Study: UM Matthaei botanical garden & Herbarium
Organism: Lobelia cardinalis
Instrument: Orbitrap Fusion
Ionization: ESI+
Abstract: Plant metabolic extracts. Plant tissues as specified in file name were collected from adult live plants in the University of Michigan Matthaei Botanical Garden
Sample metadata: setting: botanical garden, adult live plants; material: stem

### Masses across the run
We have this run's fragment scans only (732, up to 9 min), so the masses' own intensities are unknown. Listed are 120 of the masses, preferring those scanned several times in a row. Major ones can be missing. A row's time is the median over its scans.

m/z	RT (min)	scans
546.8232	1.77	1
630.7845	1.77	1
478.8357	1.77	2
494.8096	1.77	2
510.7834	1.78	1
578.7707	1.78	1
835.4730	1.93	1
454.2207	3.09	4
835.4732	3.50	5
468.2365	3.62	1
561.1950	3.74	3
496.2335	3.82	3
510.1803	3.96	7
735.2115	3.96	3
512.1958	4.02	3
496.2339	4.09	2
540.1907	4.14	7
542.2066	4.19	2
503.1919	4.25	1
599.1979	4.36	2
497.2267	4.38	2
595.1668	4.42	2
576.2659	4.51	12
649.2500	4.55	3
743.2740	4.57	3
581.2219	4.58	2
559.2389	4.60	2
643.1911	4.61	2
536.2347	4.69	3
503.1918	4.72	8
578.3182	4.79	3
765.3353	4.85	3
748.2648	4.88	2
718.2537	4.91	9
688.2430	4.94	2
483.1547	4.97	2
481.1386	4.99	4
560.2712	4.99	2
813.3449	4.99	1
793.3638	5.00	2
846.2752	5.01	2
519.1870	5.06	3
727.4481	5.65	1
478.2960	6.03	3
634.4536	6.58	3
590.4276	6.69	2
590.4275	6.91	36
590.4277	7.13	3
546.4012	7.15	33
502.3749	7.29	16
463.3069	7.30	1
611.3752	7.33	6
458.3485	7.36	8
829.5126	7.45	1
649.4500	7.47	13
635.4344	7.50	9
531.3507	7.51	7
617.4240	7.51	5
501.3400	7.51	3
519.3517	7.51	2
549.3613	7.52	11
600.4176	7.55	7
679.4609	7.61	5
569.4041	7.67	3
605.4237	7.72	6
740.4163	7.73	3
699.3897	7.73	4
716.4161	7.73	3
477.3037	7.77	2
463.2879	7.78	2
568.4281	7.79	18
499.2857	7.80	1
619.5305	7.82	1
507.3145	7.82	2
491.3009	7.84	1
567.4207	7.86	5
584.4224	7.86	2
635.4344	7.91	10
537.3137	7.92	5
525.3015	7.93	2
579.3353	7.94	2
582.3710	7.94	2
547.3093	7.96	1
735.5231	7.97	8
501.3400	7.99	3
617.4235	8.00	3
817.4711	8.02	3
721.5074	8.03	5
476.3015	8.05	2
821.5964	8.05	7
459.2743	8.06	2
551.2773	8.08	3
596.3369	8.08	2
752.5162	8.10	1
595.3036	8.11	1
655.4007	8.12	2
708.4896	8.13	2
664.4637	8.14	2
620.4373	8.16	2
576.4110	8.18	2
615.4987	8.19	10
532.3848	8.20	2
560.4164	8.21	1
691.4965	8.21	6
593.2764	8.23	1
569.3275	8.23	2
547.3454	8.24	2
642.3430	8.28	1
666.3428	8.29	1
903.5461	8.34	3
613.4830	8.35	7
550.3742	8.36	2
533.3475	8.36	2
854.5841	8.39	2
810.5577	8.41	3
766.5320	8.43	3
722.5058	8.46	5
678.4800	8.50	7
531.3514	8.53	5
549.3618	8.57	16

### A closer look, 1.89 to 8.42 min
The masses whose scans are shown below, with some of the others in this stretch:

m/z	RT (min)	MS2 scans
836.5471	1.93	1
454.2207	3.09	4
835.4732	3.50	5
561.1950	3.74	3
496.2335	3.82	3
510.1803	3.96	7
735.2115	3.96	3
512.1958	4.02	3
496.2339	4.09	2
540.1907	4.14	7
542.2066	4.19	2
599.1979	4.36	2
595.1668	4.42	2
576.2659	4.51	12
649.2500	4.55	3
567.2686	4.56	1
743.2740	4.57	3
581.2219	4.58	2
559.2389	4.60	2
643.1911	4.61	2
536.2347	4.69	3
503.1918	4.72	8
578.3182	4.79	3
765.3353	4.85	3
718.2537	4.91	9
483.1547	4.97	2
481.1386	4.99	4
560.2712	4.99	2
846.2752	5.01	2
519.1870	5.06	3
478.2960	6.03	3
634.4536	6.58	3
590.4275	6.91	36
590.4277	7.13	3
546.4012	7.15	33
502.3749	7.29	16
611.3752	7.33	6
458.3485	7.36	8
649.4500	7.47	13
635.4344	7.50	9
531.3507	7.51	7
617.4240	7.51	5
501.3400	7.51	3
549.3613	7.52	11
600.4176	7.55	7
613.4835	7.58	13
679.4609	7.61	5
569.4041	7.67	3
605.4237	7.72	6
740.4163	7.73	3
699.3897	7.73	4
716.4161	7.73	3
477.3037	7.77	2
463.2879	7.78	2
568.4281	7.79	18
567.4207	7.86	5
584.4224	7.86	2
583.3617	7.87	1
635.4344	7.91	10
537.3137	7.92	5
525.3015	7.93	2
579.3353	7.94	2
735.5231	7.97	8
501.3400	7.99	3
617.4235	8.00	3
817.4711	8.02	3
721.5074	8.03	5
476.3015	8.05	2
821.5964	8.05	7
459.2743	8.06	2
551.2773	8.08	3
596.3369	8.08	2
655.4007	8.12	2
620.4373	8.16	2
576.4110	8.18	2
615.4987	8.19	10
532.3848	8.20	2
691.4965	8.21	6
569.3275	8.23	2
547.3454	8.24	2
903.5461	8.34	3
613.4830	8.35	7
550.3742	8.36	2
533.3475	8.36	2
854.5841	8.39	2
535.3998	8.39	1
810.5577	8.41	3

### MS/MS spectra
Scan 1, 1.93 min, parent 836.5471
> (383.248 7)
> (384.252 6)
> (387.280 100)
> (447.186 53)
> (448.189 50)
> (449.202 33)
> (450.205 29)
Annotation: Ion formula probably C42H74N7O10+. Another ion of the same compound would help confirm this.
Annotated peaks: 387.280: C27H35N2+

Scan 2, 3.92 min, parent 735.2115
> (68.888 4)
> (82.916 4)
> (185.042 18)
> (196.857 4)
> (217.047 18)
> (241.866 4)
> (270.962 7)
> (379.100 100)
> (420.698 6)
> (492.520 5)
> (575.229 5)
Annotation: Ion formula C32H40NaO18+; adduct and structure open.
Annotated peaks: 379.100: C16H20NaO9+ | 217.047: C10H10NaO4+ | 185.042: C6H10NaO5+

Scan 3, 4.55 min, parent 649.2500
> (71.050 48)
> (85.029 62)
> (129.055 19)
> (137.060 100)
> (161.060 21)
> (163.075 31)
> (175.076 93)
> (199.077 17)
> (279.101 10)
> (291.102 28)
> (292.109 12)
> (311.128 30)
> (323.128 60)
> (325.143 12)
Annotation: Ion formula C32H41O14+; adduct and structure open.
Annotated peaks: 325.143: C20H21O4+ | 323.128: C20H19O4+ | 311.128: C19H19O4+ | 292.109: C19H16O3+• | 291.102: C19H15O3+ | 279.101: C18H15O3+ | 199.077: C13H11O2+ | 175.076: C11H11O2+ | 163.075: C10H11O2+ | 161.060: C10H9O2+ | 137.060: C8H9O2+ | 129.055: C6H9O3+ | 85.029: C4H5O2+ | 71.050: C4H7O+

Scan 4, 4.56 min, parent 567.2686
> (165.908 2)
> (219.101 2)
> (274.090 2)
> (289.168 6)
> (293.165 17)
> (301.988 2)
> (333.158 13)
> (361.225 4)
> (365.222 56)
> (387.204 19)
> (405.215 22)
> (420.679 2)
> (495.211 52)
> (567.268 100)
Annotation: Mass differences fit C6H10O5 to 405.215, C6H12O6 to 387.204.

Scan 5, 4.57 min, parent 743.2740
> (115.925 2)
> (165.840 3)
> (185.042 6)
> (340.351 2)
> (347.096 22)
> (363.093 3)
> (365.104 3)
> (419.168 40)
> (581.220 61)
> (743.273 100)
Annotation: C32H48NaO18+; most likely C32H48O18 as [M+Na]+. No structure assigned.
Annotated peaks: 743.273: C32H48NaO18+ precursor | 581.220: C26H38NaO13+ | 419.168: C20H28NaO8+ | 365.104: C21H17O6+ | 363.093: C14H19O11+ | 185.042: C6H10NaO5+

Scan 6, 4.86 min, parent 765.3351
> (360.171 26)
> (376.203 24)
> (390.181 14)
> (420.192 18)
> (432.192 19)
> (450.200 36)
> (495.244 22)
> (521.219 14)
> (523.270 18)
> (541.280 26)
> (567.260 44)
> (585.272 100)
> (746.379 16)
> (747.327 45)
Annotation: C39H49N4O12+; most likely C39H48N4O12 as [M+H]+. No structure assigned. Class: Tetrapyrroles and derivatives.
Annotated peaks: 747.327: C39H47N4O11+ (H2O lost) | 585.272: C33H37N4O6+ | 521.219: C30H33O8+ | 432.192: C25H26N3O4+ | 420.192: C24H26N3O4+ | 390.181: C23H24N3O3+ | 376.203: C23H26N3O2+ | 360.171: C22H22N3O2+

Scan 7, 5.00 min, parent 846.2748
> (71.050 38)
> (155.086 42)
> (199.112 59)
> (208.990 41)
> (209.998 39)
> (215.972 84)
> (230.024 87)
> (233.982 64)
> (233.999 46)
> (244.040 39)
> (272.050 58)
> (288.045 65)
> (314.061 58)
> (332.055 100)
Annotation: Ion formula probably C38H49NNaO19+. Another ion of the same compound would help confirm this.
Annotated peaks: 332.055: C19H10NO5+ | 199.112: C14H15O+ | 155.086: C12H11+ | 71.050: C4H7O+

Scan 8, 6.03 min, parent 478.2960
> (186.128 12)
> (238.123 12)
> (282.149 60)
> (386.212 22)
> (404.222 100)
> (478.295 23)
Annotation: Ion formula probably C30H40NO4+.
Annotated peaks: 478.295: C30H40NO4+ precursor | 404.222: C26H30NO3+ (C4H10O lost) | 282.149: C18H20NO2+ | 238.123: C16H16NO+ | 186.128: C13H16N+

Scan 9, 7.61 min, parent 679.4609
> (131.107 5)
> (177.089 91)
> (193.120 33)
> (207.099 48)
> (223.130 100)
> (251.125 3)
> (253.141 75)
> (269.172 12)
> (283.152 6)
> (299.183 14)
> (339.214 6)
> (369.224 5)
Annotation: Likely PPG (11), CC(O)COC(C)COC(C)COC(C)COC(C)COC(C)COC(C)COC(C)COC(C)COC(C)COC(C)CO (C33H68O12, [M+Na]+). Class: Organooxygen compounds. Another ion of the same compound would help confirm this.
Annotated peaks: 299.183: C14H28NaO5+ | 269.172: C13H26NaO4+ | 131.107: C7H15O2+

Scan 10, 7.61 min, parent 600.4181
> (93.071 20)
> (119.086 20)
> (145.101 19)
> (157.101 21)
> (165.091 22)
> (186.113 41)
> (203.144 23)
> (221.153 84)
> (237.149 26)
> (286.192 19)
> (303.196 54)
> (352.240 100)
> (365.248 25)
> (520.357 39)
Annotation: Ranked ion formulas (unconfirmed): C36H59NO4P+ 0.21. Low-mass fragments fit 157.101 C12H13+, 145.101 C11H13+, 119.086 C9H11+, 93.071 C7H9+.

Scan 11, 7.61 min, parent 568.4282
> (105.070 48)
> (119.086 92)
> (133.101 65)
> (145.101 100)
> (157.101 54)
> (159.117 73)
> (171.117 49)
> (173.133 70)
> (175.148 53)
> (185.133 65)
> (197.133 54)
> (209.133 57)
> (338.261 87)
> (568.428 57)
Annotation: Ranked ion formulas (unconfirmed): C36H59NO2P+ 0.12. Low-mass fragments fit 173.133 C13H17+, 171.117 C13H15+, 159.117 C12H15+, 157.101 C12H13+, 145.101 C11H13+, 133.101 C10H13+, 119.086 C9H11+, 105.070 C8H9+.

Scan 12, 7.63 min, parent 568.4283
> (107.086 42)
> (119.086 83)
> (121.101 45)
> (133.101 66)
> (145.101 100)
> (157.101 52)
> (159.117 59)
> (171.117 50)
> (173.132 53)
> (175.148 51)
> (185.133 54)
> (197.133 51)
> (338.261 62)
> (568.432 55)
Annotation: Ranked ion formulas (unconfirmed): C36H59NO2P+ 0.11. Low-mass fragments fit 173.132 C13H17+, 171.117 C13H15+, 159.117 C12H15+, 157.101 C12H13+, 145.101 C11H13+, 133.101 C10H13+, 121.101 C9H13+, 119.086 C9H11+, 107.086 C8H11+.

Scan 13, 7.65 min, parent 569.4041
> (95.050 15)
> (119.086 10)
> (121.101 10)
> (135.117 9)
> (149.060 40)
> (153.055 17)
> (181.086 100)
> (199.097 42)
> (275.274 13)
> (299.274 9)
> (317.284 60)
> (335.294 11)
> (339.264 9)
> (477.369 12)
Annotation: Ranked ion formulas (unconfirmed): C32H57O8+ 0.70. If right, neutral C32H56O8, [M+H]+. Assuming C32H57O8+: assigned ions: 335.294 C22H39O2+, 317.284 C22H37O+, 299.274 C22H35+, 275.274 C20H35+, 199.097 C10H15O4+, 181.086 C10H13O3+, 153.055 C8H9O3+, 149.060 C9H9O2+, 135.117 C10H15+, 121.101 C9H13+, 119.086 C9H11+, 95.050 C6H7O+.

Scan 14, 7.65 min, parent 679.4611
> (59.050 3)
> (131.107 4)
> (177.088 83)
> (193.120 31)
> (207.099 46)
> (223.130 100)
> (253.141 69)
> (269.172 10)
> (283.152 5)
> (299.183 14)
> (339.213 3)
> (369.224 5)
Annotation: Likely PPG (11), CC(O)COC(C)COC(C)COC(C)COC(C)COC(C)COC(C)COC(C)COC(C)COC(C)COC(C)CO (C33H68O12, [M+Na]+). Another ion of the same compound would help confirm this.
Annotated peaks: 299.183: C14H28NaO5+ | 269.172: C13H26NaO4+ | 131.107: C7H15O2+

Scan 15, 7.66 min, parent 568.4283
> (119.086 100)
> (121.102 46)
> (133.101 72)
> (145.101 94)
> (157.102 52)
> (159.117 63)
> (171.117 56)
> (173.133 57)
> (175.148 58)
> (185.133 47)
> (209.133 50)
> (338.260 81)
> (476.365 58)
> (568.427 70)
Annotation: Ranked ion formulas (unconfirmed): C36H59NO2P+ 0.11. Low-mass fragments fit 173.133 C13H17+, 171.117 C13H15+, 159.117 C12H15+, 157.102 C12H13+, 145.101 C11H13+, 133.101 C10H13+, 121.102 C9H13+, 119.086 C9H11+.

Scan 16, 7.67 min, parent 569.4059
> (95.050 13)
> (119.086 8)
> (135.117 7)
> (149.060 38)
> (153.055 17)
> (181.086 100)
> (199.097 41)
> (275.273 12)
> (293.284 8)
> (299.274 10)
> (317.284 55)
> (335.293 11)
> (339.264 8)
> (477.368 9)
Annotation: Ranked ion formulas (unconfirmed): C32H57O8+ 0.71; C33H53N4O4+ 0.12. If right, neutral C32H56O8, [M+H]+. Assuming C32H57O8+: assigned product ions: 335.293 C22H39O2+, 317.284 C22H37O+, 299.274 C22H35+, 293.284 C20H37O+, 275.273 C20H35+, 199.097 C10H15O4+, 181.086 C10H13O3+, 153.055 C8H9O3+, 149.060 C9H9O2+, 135.117 C10H15+, 119.086 C9H11+, 95.050 C6H7O+.

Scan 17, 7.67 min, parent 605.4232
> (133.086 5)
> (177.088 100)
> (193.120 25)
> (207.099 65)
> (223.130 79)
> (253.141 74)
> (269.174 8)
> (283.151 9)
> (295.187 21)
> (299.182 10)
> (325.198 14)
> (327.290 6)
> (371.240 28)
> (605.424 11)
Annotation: Ranked ion formulas (unconfirmed): C30H62NaO10+ 0.10.

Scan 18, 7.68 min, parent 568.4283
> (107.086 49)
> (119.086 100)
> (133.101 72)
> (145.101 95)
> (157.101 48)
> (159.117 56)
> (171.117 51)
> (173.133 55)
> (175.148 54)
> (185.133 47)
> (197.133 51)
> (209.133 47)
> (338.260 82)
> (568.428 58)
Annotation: Ranked ion formulas (unconfirmed): C36H59NO2P+ 0.11. Low-mass fragments fit 173.133 C13H17+, 171.117 C13H15+, 159.117 C12H15+, 157.101 C12H13+, 145.101 C11H13+, 133.101 C10H13+, 119.086 C9H11+, 107.086 C8H11+.

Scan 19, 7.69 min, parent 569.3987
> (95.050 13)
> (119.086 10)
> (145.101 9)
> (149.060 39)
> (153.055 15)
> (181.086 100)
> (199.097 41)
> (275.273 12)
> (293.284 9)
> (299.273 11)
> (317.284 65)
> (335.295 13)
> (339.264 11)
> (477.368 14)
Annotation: Ranked ion formulas (unconfirmed): C31H57N2O5S+ 0.16. Low-mass fragments fit 153.055 C8H9O3+, 145.101 C11H13+, 119.086 C9H11+, 95.050 C6H7O+.

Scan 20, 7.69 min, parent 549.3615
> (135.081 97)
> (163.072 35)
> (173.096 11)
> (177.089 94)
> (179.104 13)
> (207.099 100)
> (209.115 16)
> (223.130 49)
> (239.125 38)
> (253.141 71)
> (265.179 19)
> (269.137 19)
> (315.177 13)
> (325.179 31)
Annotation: Low-mass fragments fit 135.081 C9H11O+.

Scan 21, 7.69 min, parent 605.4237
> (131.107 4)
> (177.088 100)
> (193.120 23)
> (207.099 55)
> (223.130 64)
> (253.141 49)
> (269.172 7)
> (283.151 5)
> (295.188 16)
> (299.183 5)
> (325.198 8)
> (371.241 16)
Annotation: [M+Na]+ of C30H62O10; a weak lead is Polidocanol, CCCCCCCCCCCCOCCOCCOCCOCCOCCOCCOCCOCCOCCO or something close to it. Another ion of the same compound would help confirm this.
Annotated peaks: 371.241: C18H36NaO6+ | 299.183: C14H28NaO5+ | 269.172: C13H26NaO4+

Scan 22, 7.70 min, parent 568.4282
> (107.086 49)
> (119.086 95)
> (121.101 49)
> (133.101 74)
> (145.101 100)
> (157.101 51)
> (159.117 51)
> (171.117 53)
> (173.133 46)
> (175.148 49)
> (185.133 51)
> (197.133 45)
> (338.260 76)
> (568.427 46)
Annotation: Ranked ion formulas (unconfirmed): C36H59NO2P+ 0.12. Low-mass fragments fit 173.133 C13H17+, 171.117 C13H15+, 159.117 C12H15+, 157.101 C12H13+, 145.101 C11H13+, 133.101 C10H13+, 121.101 C9H13+, 119.086 C9H11+, 107.086 C8H11+.

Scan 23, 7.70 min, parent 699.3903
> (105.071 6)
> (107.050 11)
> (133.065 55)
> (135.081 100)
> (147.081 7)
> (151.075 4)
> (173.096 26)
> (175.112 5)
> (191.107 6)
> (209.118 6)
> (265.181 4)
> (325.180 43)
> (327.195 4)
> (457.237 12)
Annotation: [M+H]+ of C43H54O8; a weak lead is CCCCOCC(O)COc1ccc(C(C)(C)c2ccc(OCC(O)COc3ccc(C(C)(C)c4ccc(OCC5CO5)cc4)cc3)cc2)cc1 or something close to it. Class: Benzene and substituted derivatives.
Candidates for C43H54O8 [M+H]+, with the chance of each: CCCCOCC(O)COc1ccc(C(C)(C)c2ccc(OCC(O)COc3ccc(C(C)(C)c4ccc(OCC5CO5)cc4)cc3)cc2)cc1, p=40% | CC(C)COCC(O)COc1ccc(C(C)(C)c2ccc(OCC(O)COc3ccc(C(C)(C)c4ccc(OCC5CO5)cc4)cc3)cc2)cc1, p=12% | something else, p=48%
Annotated peaks: 457.237: C30H33O4+ | 327.195: C21H27O3+ | 325.180: C21H25O3+ | 209.118: C12H17O3+ | 191.107: C12H15O2+ | 175.112: C12H15O+ | 173.096: C12H13O+ | 151.075: C9H11O2+ | 147.081: C10H11O+ | 135.081: C9H11O+ | 133.065: C9H9O+ | 107.050: C7H7O+ | 105.071: C8H9+

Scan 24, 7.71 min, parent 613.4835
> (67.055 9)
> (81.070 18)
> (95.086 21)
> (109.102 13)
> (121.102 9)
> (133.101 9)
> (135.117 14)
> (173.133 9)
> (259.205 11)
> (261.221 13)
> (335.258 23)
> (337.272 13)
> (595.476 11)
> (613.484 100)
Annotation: C39H65O5+; most likely C39H64O5 as [M+H]+. No structure assigned. Class: Glycerolipids.
Annotated peaks: 613.484: C39H65O5+ precursor | 595.476: C39H63O4+ (H2O lost) | 337.272: C21H37O3+ | 335.258: C21H35O3+ | 261.221: C18H29O+ | 259.205: C18H27O+ | 173.133: C13H17+ | 135.117: C10H15+ | 133.101: C10H13+ | 121.102: C9H13+ | 109.102: C8H13+ | 95.086: C7H11+ | 81.070: C6H9+ | 67.055: C5H7+

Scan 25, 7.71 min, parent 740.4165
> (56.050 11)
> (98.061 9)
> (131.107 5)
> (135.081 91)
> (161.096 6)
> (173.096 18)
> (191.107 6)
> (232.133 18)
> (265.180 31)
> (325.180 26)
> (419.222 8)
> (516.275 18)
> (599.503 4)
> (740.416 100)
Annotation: Ion formula probably C45H58NO8+.
Annotated peaks: 740.416: C45H58NO8+ precursor | 516.275: C32H38NO5+ | 419.222: C27H31O4+ | 325.180: C21H25O3+ | 265.180: C16H25O3+ | 232.133: C14H18NO2+ | 191.107: C12H15O2+ | 173.096: C12H13O+ | 161.096: C11H13O+ | 135.081: C9H11O+ | 131.107: C7H15O2+ | 98.061: C5H8NO+ | 56.050: C3H6N+

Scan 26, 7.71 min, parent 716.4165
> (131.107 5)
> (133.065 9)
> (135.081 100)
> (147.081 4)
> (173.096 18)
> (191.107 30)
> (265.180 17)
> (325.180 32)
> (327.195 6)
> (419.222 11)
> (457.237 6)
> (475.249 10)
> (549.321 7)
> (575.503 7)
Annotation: Comes out with scan 23, and together they fit one molecule, C43H54O8, as [M+H]+ there and [M+NH4]+ here. [M+NH4]+ of C43H54O8; a weak lead is CCCCOCC(O)COc1ccc(C(C)(C)c2ccc(OCC(O)COc3ccc(C(C)(C)c4ccc(OCC5CO5)cc4)cc3)cc2)cc1 or something close to it. Class: Benzene and substituted derivatives.
Candidates for C43H54O8 [M+NH4]+, with the chance of each: CCCCOCC(O)COc1ccc(C(C)(C)c2ccc(OCC(O)COc3ccc(C(C)(C)c4ccc(OCC5CO5)cc4)cc3)cc2)cc1, p=37% | CC(C)COCC(O)COc1ccc(C(C)(C)c2ccc(OCC(O)COc3ccc(C(C)(C)c4ccc(OCC5CO5)cc4)cc3)cc2)cc1, p=15% | something else, p=48%
Annotated peaks: 549.321: C34H45O6+ | 475.249: C30H35O5+ | 457.237: C30H33O4+ | 419.222: C27H31O4+ | 327.195: C21H27O3+ | 325.180: C21H25O3+ | 265.180: C16H25O3+ | 191.107: C12H15O2+ | 173.096: C12H13O+ | 147.081: C10H11O+ | 135.081: C9H11O+ | 133.065: C9H9O+ | 131.107: C7H15O2+

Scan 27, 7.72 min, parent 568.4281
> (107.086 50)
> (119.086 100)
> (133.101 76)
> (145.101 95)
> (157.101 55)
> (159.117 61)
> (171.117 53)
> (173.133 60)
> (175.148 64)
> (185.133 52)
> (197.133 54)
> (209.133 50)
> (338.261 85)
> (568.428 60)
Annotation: Ranked ion formulas (unconfirmed): C36H59NO2P+ 0.13. Low-mass fragments fit 173.133 C13H17+, 171.117 C13H15+, 159.117 C12H15+, 157.101 C12H13+, 145.101 C11H13+, 133.101 C10H13+, 119.086 C9H11+, 107.086 C8H11+.

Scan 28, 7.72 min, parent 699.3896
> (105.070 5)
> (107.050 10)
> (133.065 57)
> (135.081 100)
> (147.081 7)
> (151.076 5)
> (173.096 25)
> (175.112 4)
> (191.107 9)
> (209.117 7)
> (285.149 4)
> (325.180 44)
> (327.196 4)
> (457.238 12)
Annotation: [M+H]+ of C43H54O8; a weak lead is CCCCOCC(O)COc1ccc(C(C)(C)c2ccc(OCC(O)COc3ccc(C(C)(C)c4ccc(OCC5CO5)cc4)cc3)cc2)cc1 or something close to it. Class: Benzene and substituted derivatives.
Candidates for C43H54O8 [M+H]+, with the chance of each: CCCCOCC(O)COc1ccc(C(C)(C)c2ccc(OCC(O)COc3ccc(C(C)(C)c4ccc(OCC5CO5)cc4)cc3)cc2)cc1, p=40% | CC(C)COCC(O)COc1ccc(C(C)(C)c2ccc(OCC(O)COc3ccc(C(C)(C)c4ccc(OCC5CO5)cc4)cc3)cc2)cc1, p=12% | something else, p=48%
Annotated peaks: 457.238: C30H33O4+ | 327.196: C21H27O3+ | 325.180: C21H25O3+ | 285.149: C18H21O3+ | 209.117: C12H17O3+ | 191.107: C12H15O2+ | 173.096: C12H13O+ | 151.076: C9H11O2+ | 147.081: C10H11O+ | 135.081: C9H11O+ | 133.065: C9H9O+ | 107.050: C7H7O+ | 105.070: C8H9+

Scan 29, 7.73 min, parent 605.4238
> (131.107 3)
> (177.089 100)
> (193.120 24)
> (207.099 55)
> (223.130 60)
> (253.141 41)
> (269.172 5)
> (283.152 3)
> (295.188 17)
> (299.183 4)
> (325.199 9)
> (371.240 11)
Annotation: [M+Na]+ of C30H62O10; a weak lead is Polidocanol, CCCCCCCCCCCCOCCOCCOCCOCCOCCOCCOCCOCCOCCO or something close to it. Another ion of the same compound would help confirm this.
Annotated peaks: 371.240: C18H36NaO6+ | 299.183: C14H28NaO5+ | 269.172: C13H26NaO4+

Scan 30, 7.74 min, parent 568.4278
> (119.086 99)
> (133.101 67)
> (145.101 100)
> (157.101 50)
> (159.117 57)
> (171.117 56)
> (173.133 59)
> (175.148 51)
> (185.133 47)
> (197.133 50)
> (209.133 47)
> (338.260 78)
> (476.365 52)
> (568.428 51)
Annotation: Ranked ion formulas (unconfirmed): C36H59NO2P+ 0.13. Low-mass fragments fit 173.133 C13H17+, 171.117 C13H15+, 159.117 C12H15+, 157.101 C12H13+, 145.101 C11H13+, 133.101 C10H13+, 119.086 C9H11+.

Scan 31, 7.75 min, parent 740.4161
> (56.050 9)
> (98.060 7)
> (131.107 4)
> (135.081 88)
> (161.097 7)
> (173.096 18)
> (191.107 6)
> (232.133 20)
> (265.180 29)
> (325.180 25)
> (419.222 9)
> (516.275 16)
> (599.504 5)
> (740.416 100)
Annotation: Ion formula probably C45H58NO8+.
Annotated peaks: 740.416: C45H58NO8+ precursor | 516.275: C32H38NO5+ | 419.222: C27H31O4+ | 325.180: C21H25O3+ | 265.180: C16H25O3+ | 232.133: C14H18NO2+ | 191.107: C12H15O2+ | 173.096: C12H13O+ | 161.097: C11H13O+ | 135.081: C9H11O+ | 131.107: C7H15O2+ | 98.060: C5H8NO+ | 56.050: C3H6N+

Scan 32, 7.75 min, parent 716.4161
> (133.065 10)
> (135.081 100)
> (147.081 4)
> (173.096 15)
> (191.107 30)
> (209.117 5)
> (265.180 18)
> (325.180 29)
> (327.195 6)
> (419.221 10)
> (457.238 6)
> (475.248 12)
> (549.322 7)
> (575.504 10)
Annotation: Appears at about the same time as scan 23, and together they fit one molecule, C43H54O8, as [M+H]+ there and [M+NH4]+ here. [M+NH4]+ of C43H54O8; a weak lead is CCCCOCC(O)COc1ccc(C(C)(C)c2ccc(OCC(O)COc3ccc(C(C)(C)c4ccc(OCC5CO5)cc4)cc3)cc2)cc1 or something close to it. Class: Benzene and substituted derivatives.
Candidates for C43H54O8 [M+NH4]+, with the chance of each: CCCCOCC(O)COc1ccc(C(C)(C)c2ccc(OCC(O)COc3ccc(C(C)(C)c4ccc(OCC5CO5)cc4)cc3)cc2)cc1, p=37% | CC(C)COCC(O)COc1ccc(C(C)(C)c2ccc(OCC(O)COc3ccc(C(C)(C)c4ccc(OCC5CO5)cc4)cc3)cc2)cc1, p=15% | something else, p=48%
Annotated peaks: 549.322: C34H45O6+ | 475.248: C30H35O5+ | 457.238: C30H33O4+ | 419.221: C27H31O4+ | 327.195: C21H27O3+ | 325.180: C21H25O3+ | 265.180: C16H25O3+ | 209.117: C12H17O3+ | 191.107: C12H15O2+ | 173.096: C12H13O+ | 135.081: C9H11O+ | 133.065: C9H9O+

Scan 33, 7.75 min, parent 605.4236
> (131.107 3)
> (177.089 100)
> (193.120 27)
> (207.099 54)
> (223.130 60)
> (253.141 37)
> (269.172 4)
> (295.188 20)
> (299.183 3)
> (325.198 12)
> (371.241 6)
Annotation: Likely Polidocanol, CCCCCCCCCCCCOCCOCCOCCOCCOCCOCCOCCOCCOCCO or a close isomer (C30H62O10, [M+Na]+). Class: Organooxygen compounds. Another ion of the same compound would help confirm this.
Annotated peaks: 371.241: C18H36NaO6+

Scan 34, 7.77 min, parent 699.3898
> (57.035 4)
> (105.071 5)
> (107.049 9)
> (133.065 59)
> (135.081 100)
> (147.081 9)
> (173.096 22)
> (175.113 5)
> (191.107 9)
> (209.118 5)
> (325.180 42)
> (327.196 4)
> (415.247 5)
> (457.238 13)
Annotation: [M+H]+ of C43H54O8; a weak lead is CCCCOCC(O)COc1ccc(C(C)(C)c2ccc(OCC(O)COc3ccc(C(C)(C)c4ccc(OCC5CO5)cc4)cc3)cc2)cc1 or something close to it. Class: Benzene and substituted derivatives.
Candidates for C43H54O8 [M+H]+, with the chance of each: CCCCOCC(O)COc1ccc(C(C)(C)c2ccc(OCC(O)COc3ccc(C(C)(C)c4ccc(OCC5CO5)cc4)cc3)cc2)cc1, p=40% | CC(C)COCC(O)COc1ccc(C(C)(C)c2ccc(OCC(O)COc3ccc(C(C)(C)c4ccc(OCC5CO5)cc4)cc3)cc2)cc1, p=12% | something else, p=48%
Annotated peaks: 457.238: C30H33O4+ | 415.247: C25H35O5+ | 327.196: C21H27O3+ | 325.180: C21H25O3+ | 209.118: C12H17O3+ | 191.107: C12H15O2+ | 175.113: C12H15O+ | 173.096: C12H13O+ | 147.081: C10H11O+ | 135.081: C9H11O+ | 133.065: C9H9O+ | 107.049: C7H7O+ | 105.071: C8H9+ | 57.035: C3H5O+

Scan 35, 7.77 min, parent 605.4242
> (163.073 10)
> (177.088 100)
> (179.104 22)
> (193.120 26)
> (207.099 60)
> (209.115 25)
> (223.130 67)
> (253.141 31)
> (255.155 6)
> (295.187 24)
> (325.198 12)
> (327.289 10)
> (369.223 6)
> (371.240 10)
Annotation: [M+Na]+ of C30H62O10; a weak lead is Polidocanol, CCCCCCCCCCCCOCCOCCOCCOCCOCCOCCOCCOCCOCCO or something close to it. Another ion of the same compound would help confirm this.
Annotated peaks: 371.240: C18H36NaO6+ | 327.289: C20H39O3+

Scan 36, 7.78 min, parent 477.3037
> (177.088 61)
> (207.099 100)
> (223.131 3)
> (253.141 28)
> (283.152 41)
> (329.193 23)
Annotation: Unknown.

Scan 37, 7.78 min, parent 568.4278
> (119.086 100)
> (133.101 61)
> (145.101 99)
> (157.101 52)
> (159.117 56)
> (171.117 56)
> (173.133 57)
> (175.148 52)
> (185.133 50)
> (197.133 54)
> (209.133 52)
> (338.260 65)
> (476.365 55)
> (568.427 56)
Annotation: Ranked ion formulas (unconfirmed): C36H59NO2P+ 0.13. Low-mass fragments fit 173.133 C13H17+, 171.117 C13H15+, 159.117 C12H15+, 157.101 C12H13+, 145.101 C11H13+, 133.101 C10H13+, 119.086 C9H11+.

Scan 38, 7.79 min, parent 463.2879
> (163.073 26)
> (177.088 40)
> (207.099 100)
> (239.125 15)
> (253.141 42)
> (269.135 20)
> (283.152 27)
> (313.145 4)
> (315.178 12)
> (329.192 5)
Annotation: Ion formula probably C19H39N6O7+.
Annotated peaks: 329.192: C13H25N6O4+ | 315.178: C12H23N6O4+ | 283.152: C10H23N2O7+ | 269.135: C9H21N2O7+ | 207.099: C8H11N6O+ | 177.088: C7H9N6+ | 163.073: C6H7N6+

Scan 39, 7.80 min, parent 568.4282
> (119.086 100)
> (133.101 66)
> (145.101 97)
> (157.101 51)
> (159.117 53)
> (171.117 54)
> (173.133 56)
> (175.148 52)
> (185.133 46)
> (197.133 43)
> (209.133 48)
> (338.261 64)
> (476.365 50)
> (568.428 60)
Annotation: Ranked ion formulas (unconfirmed): C36H59NO2P+ 0.12. Low-mass fragments fit 173.133 C13H17+, 171.117 C13H15+, 159.117 C12H15+, 157.101 C12H13+, 145.101 C11H13+, 133.101 C10H13+, 119.086 C9H11+.

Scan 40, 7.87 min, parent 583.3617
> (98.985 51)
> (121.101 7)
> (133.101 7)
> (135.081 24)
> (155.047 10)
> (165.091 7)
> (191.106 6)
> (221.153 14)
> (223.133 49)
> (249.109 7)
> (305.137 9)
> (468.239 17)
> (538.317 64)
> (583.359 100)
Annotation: Ion formula probably C33H52NaO7+. Another ion of the same compound would help confirm this.
Annotated peaks: 583.359: C33H52NaO7+ precursor | 249.109: C12H18NaO4+ | 223.133: C13H19O3+ | 221.153: C14H21O2+ | 191.106: C12H15O2+ | 165.091: C10H13O2+ | 155.047: C9H8NaO+ | 135.081: C9H11O+ | 133.101: C10H13+ | 121.101: C9H13+

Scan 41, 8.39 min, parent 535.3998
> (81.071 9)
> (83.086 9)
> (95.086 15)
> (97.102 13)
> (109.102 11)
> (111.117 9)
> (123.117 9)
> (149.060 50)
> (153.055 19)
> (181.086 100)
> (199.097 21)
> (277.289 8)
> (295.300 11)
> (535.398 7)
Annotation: Ion formula probably C32H55O6+.
Annotated peaks: 535.398: C32H55O6+ precursor | 295.300: C20H39O+ | 277.289: C20H37+ | 199.097: C10H15O4+ | 181.086: C10H13O3+ | 153.055: C8H9O3+ | 149.060: C9H9O2+ | 123.117: C9H15+ | 111.117: C8H15+ | 109.102: C8H13+ | 97.102: C7H13+ | 95.086: C7H11+ | 83.086: C6H11+ | 81.071: C6H9+

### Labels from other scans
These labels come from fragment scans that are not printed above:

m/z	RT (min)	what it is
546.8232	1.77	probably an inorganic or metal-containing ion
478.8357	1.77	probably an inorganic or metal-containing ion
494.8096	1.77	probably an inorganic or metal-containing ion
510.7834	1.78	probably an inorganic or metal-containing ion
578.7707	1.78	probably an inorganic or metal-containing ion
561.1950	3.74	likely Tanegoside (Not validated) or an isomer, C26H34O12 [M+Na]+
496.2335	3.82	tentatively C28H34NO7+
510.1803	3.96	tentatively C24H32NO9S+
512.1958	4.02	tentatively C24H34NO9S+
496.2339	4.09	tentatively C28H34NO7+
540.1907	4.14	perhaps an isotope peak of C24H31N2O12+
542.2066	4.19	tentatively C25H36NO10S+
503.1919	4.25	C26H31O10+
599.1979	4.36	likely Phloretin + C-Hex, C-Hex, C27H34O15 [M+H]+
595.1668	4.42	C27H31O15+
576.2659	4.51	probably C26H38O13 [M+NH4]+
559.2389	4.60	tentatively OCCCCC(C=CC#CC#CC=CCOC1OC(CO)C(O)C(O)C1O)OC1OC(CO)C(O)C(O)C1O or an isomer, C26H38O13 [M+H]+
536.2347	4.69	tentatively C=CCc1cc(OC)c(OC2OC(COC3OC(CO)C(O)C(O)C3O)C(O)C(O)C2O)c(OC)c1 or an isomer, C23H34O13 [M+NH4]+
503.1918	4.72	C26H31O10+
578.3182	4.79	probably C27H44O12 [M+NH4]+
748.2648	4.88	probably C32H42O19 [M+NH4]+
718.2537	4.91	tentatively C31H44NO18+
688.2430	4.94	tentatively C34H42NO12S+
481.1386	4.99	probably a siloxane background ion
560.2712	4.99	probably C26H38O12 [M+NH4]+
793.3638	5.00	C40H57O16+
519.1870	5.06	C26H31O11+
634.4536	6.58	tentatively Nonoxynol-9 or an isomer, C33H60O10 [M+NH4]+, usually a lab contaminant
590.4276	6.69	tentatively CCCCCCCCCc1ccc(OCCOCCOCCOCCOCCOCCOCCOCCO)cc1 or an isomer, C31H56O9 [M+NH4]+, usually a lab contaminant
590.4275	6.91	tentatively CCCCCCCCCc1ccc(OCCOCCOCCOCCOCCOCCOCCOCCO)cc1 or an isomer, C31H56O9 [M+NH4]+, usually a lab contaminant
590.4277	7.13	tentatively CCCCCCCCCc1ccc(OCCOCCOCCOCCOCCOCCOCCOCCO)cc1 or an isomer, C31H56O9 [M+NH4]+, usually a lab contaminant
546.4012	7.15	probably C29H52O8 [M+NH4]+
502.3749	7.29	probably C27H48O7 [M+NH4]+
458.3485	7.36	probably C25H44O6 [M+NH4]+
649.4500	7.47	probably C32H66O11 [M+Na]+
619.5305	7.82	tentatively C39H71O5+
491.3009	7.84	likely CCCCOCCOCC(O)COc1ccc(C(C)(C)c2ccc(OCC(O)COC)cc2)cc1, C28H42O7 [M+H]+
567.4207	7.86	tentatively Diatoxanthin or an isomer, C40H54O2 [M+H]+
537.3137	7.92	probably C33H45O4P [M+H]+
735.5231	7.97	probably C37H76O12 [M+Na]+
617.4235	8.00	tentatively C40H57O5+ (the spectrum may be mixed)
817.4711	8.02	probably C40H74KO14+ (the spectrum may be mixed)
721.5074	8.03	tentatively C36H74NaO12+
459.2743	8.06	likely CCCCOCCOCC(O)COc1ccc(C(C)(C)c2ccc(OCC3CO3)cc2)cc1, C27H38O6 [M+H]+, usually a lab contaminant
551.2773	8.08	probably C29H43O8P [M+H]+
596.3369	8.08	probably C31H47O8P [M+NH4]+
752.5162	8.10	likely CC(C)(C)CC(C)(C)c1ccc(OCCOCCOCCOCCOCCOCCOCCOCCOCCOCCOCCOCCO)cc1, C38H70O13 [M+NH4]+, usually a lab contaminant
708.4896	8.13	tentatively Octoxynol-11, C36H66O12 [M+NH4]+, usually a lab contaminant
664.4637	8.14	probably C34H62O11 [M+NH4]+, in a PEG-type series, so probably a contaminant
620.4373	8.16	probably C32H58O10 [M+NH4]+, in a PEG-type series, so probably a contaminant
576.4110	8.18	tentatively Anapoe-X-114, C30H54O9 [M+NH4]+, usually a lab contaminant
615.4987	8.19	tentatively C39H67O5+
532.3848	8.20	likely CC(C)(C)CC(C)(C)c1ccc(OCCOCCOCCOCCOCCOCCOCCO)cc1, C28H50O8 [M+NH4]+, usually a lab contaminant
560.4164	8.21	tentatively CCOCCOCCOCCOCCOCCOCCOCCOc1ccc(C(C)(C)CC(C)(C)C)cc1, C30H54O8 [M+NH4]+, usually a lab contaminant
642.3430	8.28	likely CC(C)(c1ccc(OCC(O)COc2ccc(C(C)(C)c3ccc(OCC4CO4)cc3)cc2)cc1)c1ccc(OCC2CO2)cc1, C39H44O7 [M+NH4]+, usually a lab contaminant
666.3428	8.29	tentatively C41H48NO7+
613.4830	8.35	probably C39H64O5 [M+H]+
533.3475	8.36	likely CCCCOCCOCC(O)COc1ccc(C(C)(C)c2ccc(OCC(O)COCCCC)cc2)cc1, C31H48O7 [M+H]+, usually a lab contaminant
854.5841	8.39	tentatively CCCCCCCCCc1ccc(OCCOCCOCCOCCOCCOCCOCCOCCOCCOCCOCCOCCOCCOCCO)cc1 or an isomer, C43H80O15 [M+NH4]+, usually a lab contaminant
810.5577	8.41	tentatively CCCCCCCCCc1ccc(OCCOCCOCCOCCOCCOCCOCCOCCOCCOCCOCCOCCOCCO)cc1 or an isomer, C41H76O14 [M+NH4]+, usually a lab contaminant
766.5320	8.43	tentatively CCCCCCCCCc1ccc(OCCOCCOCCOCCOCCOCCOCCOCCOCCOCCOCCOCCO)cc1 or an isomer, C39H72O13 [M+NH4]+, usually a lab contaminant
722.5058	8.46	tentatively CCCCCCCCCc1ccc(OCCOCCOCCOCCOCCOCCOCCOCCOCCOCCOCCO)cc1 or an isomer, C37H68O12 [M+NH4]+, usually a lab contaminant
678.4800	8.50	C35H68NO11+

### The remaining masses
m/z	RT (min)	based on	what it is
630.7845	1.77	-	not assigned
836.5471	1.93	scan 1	tentatively C42H74N7O10+
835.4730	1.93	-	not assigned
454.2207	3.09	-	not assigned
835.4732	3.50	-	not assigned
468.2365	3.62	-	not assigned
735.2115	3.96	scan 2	C32H40NaO18+
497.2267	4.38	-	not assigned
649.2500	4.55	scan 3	C32H41O14+
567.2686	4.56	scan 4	not assigned
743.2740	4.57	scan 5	probably C32H48O18 [M+Na]+
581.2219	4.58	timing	probably [M+Na]+ of the molecule that gives 559.2389 (C26H38O13)
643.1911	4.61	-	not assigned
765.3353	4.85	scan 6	probably C39H48N4O12 [M+H]+
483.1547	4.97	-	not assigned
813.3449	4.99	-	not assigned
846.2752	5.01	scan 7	tentatively C38H49NNaO19+
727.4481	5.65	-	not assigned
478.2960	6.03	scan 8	tentatively C30H40NO4+
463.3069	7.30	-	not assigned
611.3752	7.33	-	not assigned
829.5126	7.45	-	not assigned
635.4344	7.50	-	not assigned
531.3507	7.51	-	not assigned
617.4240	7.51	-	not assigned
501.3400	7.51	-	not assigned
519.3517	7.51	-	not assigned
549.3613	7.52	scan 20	not assigned
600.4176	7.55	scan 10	not assigned
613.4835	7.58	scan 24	probably C39H64O5 [M+H]+
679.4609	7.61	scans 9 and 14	likely PPG (11), C33H68O12 [M+Na]+, usually a lab contaminant
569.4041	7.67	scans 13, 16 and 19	not assigned
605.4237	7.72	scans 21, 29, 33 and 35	likely Polidocanol or an isomer, C30H62O10 [M+Na]+, usually a lab contaminant
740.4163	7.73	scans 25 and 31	tentatively C45H58NO8+
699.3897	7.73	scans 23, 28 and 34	tentatively CCCCOCC(O)COc1ccc(C(C)(C)c2ccc(OCC(O)COc3ccc(C(C)(C)c4ccc(OCC5CO5)cc4)cc3)cc2)cc1 or an isomer, C43H54O8 [M+H]+
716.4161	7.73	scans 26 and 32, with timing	probably [M+NH4]+ of the molecule that gives 699.3897 (C43H54O8)
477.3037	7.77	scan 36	not assigned
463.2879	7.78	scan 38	tentatively C19H39N6O7+
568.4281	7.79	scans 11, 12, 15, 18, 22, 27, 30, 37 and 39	not assigned
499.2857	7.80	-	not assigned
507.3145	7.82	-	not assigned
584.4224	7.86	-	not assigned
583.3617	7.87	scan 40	tentatively C33H52NaO7+
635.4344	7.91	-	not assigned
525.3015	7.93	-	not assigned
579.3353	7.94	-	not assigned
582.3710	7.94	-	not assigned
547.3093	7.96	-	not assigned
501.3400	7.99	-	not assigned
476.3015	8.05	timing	probably [M+NH4]+ of the molecule that gives 459.2743 (C27H38O6), usually a lab contaminant
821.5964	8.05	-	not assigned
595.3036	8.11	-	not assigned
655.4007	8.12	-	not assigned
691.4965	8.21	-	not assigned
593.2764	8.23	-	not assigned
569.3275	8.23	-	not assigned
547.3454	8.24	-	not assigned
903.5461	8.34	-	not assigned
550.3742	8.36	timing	probably [M+NH4]+ of the molecule that gives 533.3475 (C31H48O7), usually a lab contaminant
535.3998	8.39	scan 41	tentatively C32H55O6+
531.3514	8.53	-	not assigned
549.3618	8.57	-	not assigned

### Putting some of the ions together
- At 4.60 min, 2 masses probably come from one molecule, tentatively OCCCCC(C=CC#CC#CC=CCOC1OC(CO)C(O)C(O)C1O)OC1OC(CO)C(O)C(O)C1O or an isomer (C26H38O13): 559.2389 [M+H]+ and 581.2219 [M+Na]+.
- At 7.73 min, 2 masses probably come from one molecule, tentatively CCCCOCC(O)COc1ccc(C(C)(C)c2ccc(OCC(O)COc3ccc(C(C)(C)c4ccc(OCC5CO5)cc4)cc3)cc2)cc1 or an isomer (C43H54O8): 699.3897 [M+H]+ and 716.4161 [M+NH4]+.
- At 8.06 min, 2 masses probably come from one molecule, likely CCCCOCCOCC(O)COc1ccc(C(C)(C)c2ccc(OCC3CO3)cc2)cc1 (C27H38O6), usually a lab contaminant: 459.2743 [M+H]+ and 476.3015 [M+NH4]+.
- At 8.36 min, 2 masses probably come from one molecule, likely CCCCOCCOCC(O)COc1ccc(C(C)(C)c2ccc(OCC(O)COCCCC)cc2)cc1 (C31H48O7), usually a lab contaminant: 533.3475 [M+H]+ and 550.3742 [M+NH4]+.